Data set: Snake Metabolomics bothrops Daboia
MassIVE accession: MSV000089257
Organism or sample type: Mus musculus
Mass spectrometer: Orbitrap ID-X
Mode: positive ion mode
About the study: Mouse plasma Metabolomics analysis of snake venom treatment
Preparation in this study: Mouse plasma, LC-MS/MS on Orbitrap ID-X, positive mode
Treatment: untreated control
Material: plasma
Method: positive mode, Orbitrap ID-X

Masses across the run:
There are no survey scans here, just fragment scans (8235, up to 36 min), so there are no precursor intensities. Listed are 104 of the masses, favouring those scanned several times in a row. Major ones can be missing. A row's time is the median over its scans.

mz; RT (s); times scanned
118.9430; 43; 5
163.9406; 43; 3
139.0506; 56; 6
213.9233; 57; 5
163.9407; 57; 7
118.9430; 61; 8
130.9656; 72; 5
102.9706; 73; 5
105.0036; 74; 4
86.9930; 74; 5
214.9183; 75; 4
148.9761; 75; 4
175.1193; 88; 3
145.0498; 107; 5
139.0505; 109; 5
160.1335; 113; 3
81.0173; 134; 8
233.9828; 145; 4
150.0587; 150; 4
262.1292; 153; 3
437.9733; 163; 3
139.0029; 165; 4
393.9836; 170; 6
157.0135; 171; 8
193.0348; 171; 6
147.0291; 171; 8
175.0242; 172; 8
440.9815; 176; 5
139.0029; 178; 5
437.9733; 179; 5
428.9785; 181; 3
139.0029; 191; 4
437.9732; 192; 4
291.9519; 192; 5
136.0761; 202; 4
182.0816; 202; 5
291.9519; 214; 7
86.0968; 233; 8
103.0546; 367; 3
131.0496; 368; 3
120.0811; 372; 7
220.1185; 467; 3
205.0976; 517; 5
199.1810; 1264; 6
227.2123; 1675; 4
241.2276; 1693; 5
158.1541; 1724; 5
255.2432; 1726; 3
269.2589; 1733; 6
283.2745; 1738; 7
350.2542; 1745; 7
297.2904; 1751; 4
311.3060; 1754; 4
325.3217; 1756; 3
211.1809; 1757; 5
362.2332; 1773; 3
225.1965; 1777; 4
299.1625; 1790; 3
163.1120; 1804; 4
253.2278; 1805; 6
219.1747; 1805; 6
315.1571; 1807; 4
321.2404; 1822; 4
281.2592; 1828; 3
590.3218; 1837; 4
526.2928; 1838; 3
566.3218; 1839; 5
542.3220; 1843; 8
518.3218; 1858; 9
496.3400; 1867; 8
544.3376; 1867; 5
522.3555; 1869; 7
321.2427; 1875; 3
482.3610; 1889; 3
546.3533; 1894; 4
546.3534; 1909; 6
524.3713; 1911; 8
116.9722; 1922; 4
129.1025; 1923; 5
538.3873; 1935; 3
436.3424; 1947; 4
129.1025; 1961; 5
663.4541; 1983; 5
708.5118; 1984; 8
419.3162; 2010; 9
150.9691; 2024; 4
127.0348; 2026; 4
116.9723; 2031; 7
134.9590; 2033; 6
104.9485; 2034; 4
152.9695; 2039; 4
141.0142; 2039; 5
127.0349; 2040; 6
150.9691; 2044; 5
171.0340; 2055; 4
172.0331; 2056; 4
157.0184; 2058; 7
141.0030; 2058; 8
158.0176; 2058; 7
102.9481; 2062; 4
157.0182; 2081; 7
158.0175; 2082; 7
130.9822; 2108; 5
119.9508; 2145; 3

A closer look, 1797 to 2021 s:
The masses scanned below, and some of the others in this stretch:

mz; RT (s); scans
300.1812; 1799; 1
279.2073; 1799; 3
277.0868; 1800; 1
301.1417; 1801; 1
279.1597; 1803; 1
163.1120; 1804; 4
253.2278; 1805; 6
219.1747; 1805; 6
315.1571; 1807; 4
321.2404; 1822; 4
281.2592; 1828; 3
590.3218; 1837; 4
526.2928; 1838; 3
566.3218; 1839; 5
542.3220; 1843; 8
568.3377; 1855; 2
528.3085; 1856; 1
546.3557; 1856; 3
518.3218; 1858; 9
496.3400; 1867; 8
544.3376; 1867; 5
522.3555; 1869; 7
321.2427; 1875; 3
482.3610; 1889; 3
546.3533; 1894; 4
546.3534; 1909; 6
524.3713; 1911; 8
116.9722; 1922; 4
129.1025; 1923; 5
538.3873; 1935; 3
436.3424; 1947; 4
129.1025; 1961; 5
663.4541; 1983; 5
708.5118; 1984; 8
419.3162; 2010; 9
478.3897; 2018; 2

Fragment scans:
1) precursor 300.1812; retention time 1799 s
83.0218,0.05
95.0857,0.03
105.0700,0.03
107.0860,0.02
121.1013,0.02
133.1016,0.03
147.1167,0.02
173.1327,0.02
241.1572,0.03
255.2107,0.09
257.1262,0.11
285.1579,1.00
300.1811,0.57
Tentative formulas, best first: C15H26NO5+ 0.45. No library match.

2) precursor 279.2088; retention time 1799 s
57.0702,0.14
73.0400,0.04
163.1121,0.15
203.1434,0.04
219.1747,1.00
C16H27N2O2+; most likely C16H26N2O2 as [M+H]+. No structure assigned. Class: Benzene and substituted derivatives.
Peaks:
- 57.0702: C4H9+
- 163.1121: C11H15O+
- 219.1747: C15H23O+
Structure candidates for C16H26N2O2 [M+H]+, most likely first:
- CN(Cc1cc(C(C)(C)C)c(O)c(C(C)(C)C)c1)N=O (in silico) 14%
- (3,5-ditert-butyl-4-hydroxyphenyl)methylurea, CC(C)(C)c1cc(CNC(N)=O)cc(C(C)(C)C)c1O 11%
- other 75%

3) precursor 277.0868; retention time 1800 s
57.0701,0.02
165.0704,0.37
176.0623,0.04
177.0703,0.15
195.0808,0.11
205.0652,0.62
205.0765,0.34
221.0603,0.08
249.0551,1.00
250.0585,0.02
Ion formula probably C18H13O3+.
Peaks:
- 165.0704: C13H9+
- 177.0703: C14H9+
- 195.0808: C14H11O+
- 205.0652: C15H9O+
- 221.0603: C15H9O2+
- 249.0551: C16H9O3+

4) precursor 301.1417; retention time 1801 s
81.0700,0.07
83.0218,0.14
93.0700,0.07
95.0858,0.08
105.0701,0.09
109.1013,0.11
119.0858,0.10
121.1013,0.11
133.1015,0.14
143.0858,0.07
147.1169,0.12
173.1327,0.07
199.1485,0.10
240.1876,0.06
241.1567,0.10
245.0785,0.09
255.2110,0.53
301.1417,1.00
C16H22NaO4+; most likely C16H22O4 as [M+Na]+. No structure assigned.
Peaks:
- 81.0700: C6H9+
- 93.0700: C7H9+
- 95.0858: C7H11+
- 105.0701: C8H9+
- 109.1013: C8H13+
- 119.0858: C9H11+
- 121.1013: C9H13+
- 133.1015: C10H13+
- 143.0858: C11H11+
- 147.1169: C11H15+
- 173.1327: C13H17+
- 199.1485: C15H19+
- 245.0785: C12H14NaO4+
- 301.1417: C16H22NaO4+ (precursor)

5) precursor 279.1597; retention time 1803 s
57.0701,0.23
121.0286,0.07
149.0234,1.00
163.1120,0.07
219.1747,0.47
Appears at about the same time as scan 4, and together they fit one molecule, C16H22O4, as [M+Na]+ there and [M+H]+ here. The ion is then C16H23O4+.
Peaks:
- 57.0701: C4H9+
- 121.0286: C7H5O2+
- 149.0234: C8H5O3+
- 163.1120: C11H15O+

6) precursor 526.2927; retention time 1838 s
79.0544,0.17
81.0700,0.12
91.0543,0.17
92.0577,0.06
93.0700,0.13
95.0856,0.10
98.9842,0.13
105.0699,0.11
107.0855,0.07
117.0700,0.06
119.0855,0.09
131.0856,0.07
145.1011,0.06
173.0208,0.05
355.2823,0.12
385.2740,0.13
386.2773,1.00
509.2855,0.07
Ion formula probably C27H45NO7P+.

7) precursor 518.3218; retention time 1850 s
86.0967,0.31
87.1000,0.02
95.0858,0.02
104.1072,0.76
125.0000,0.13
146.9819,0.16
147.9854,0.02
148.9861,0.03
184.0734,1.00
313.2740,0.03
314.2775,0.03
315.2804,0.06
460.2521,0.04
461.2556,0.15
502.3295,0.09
Ion formula C26H49NO7P+; adduct and structure open. Class: Glycerophospholipids.
Peaks:
- 86.0967: C5H12N+
- 104.1072: C5H14NO+
- 125.0000: C2H6O4P+
- 184.0734: C5H15NO4P+
- 461.2556: C22H40NO7P+•

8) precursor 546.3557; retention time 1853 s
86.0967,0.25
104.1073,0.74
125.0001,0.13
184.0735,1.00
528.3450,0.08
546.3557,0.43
[M+H]+ of LPC 20:3, C28H52NO7P (rule-based lipid annotation). Double-bond position and branching are not determined.
Peaks:
- 86.0967: C5H12N+
- 104.1073: C5H14NO+
- 125.0001: C2H6O4P+
- 184.0735: C5H15NO4P+
- 528.3450: C28H51NO6P+
- 546.3557: C28H53NO7P+ (precursor)

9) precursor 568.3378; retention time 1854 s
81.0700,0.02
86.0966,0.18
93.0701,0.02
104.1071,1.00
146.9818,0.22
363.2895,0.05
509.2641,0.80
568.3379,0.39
Appears at about the same time as scan 8, and the two masses fit one molecule, C28H52NO7P, as [M+H]+ there and [M+Na]+ here. So this ion is probably C28H52NNaO7P+.
Peaks:
- 86.0966: C5H12N+
- 104.1071: C5H14NO+
- 146.9818: C2H5NaO4P+
- 509.2641: C25H43NaO7P+
- 568.3379: C28H52NNaO7P+ (precursor)

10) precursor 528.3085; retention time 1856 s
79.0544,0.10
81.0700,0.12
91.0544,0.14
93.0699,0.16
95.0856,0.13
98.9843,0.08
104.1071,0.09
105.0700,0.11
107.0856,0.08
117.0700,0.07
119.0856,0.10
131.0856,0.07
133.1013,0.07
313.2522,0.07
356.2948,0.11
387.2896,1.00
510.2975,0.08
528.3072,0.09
lysophosphatidylethanolamine; LPE 22:5; C27H46NO7P; [M+H]+.
Peaks:
- 79.0544: C6H7+
- 81.0700: C6H9+
- 91.0544: C7H7+
- 93.0699: C7H9+
- 95.0856: C7H11+
- 98.9843: H4O4P+
- 105.0700: C8H9+
- 107.0856: C8H11+
- 117.0700: C9H9+
- 119.0856: C9H11+
- 131.0856: C10H11+
- 133.1013: C10H13+
- 313.2522: C22H33O+
- 356.2948: C24H38NO+
- 387.2896: C25H39O3+
- 510.2975: C27H45NO6P+
- 528.3072: C27H47NO7P+ (precursor)

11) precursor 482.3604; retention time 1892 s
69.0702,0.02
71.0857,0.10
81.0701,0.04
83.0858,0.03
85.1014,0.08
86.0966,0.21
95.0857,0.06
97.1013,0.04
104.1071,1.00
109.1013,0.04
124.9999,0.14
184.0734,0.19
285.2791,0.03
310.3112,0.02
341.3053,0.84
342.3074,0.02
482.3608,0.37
A weak lead: LPC O-16:0, C24H52NO6P, [M+H]+.
Peaks:
- 71.0857: C5H11+
- 81.0701: C6H9+
- 85.1014: C6H13+
- 86.0966: C5H12N+
- 95.0857: C7H11+
- 97.1013: C7H13+
- 104.1071: C5H14NO+
- 124.9999: C2H6O4P+
- 184.0734: C5H15NO4P+
- 341.3053: C21H41O3+
- 482.3608: C24H53NO6P+ (precursor)

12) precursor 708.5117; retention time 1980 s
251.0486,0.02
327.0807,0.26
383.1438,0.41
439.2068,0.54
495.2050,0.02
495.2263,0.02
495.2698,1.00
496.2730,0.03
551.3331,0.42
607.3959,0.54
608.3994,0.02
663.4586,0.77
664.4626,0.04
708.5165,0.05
Tentative formulas, best first: C51H66NO+ 0.09. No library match.

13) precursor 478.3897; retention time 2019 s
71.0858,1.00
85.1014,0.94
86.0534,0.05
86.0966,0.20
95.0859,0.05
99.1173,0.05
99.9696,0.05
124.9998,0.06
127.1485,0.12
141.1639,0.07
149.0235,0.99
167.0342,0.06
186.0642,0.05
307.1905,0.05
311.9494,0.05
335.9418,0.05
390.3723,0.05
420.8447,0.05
Ion formula C29H52NO4+; adduct and structure open. Class: Benzene and substituted derivatives.
Peaks:
- 71.0858: C5H11+
- 85.1014: C6H13+
- 95.0859: C7H11+
- 99.1173: C7H15+
- 127.1485: C9H19+
- 141.1639: C10H21+
- 149.0235: C8H5O3+
- 167.0342: C8H7O4+
- 307.1905: C18H27O4+
- 390.3723: C26H48NO+

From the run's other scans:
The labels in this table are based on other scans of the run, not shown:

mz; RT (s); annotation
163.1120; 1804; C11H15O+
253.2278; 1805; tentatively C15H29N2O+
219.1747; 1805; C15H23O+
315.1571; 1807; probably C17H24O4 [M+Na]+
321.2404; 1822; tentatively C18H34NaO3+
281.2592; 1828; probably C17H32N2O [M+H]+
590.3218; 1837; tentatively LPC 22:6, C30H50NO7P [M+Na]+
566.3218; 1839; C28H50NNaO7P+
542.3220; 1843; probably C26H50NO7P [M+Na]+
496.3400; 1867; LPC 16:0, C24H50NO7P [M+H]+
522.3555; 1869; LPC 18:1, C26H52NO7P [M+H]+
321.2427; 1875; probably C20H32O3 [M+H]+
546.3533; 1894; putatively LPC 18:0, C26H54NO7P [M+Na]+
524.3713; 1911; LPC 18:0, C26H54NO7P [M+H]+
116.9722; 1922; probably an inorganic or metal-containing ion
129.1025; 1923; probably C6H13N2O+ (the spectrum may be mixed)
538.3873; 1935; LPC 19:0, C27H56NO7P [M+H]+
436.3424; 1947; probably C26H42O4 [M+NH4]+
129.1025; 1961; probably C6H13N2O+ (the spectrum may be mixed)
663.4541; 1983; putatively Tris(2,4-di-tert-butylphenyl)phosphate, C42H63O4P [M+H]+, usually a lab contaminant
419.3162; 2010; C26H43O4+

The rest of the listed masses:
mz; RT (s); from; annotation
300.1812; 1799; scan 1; unassigned
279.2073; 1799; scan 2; probably C16H26N2O2 [M+H]+
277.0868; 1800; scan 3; tentatively C18H13O3+
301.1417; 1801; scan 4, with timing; probably [M+Na]+ of the molecule that gives 279.1597 (C16H22O4)
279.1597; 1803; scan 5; probably C16H22O4 [M+H]+
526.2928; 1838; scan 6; tentatively C27H45NO7P+
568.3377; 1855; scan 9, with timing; probably [M+Na]+ of the molecule that gives 546.3557 (LPC 20:3)
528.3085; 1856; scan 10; LPE 22:5, C27H46NO7P [M+H]+
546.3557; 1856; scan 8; LPC 20:3, C28H52NO7P [M+H]+
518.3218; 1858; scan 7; C26H49NO7P+
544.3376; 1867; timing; probably [M+Na]+ of the molecule that gives 522.3555 (LPC 18:1)
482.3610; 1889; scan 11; tentatively LPC O-16:0, C24H52NO6P [M+H]+
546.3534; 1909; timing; probably [M+Na]+ of the molecule that gives 524.3713 (LPC 18:0)
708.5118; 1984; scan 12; unassigned
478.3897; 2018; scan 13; C29H52NO4+

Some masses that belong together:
- At 1803 s, 2 masses probably come from one molecule, C16H22O4: 279.1597 [M+H]+ and 301.1417 [M+Na]+.
- At 1856 s, 2 masses probably come from one molecule, LPC 20:3 (C28H52NO7P): 546.3557 [M+H]+ and 568.3377 [M+Na]+.
- At 1869 s, 2 masses probably come from one molecule, LPC 18:1 (C26H52NO7P): 522.3555 [M+H]+ and 544.3376 [M+Na]+.
- At 1911 s, 2 masses probably come from one molecule, LPC 18:0 (C26H54NO7P): 524.3713 [M+H]+ and 546.3534 [M+Na]+.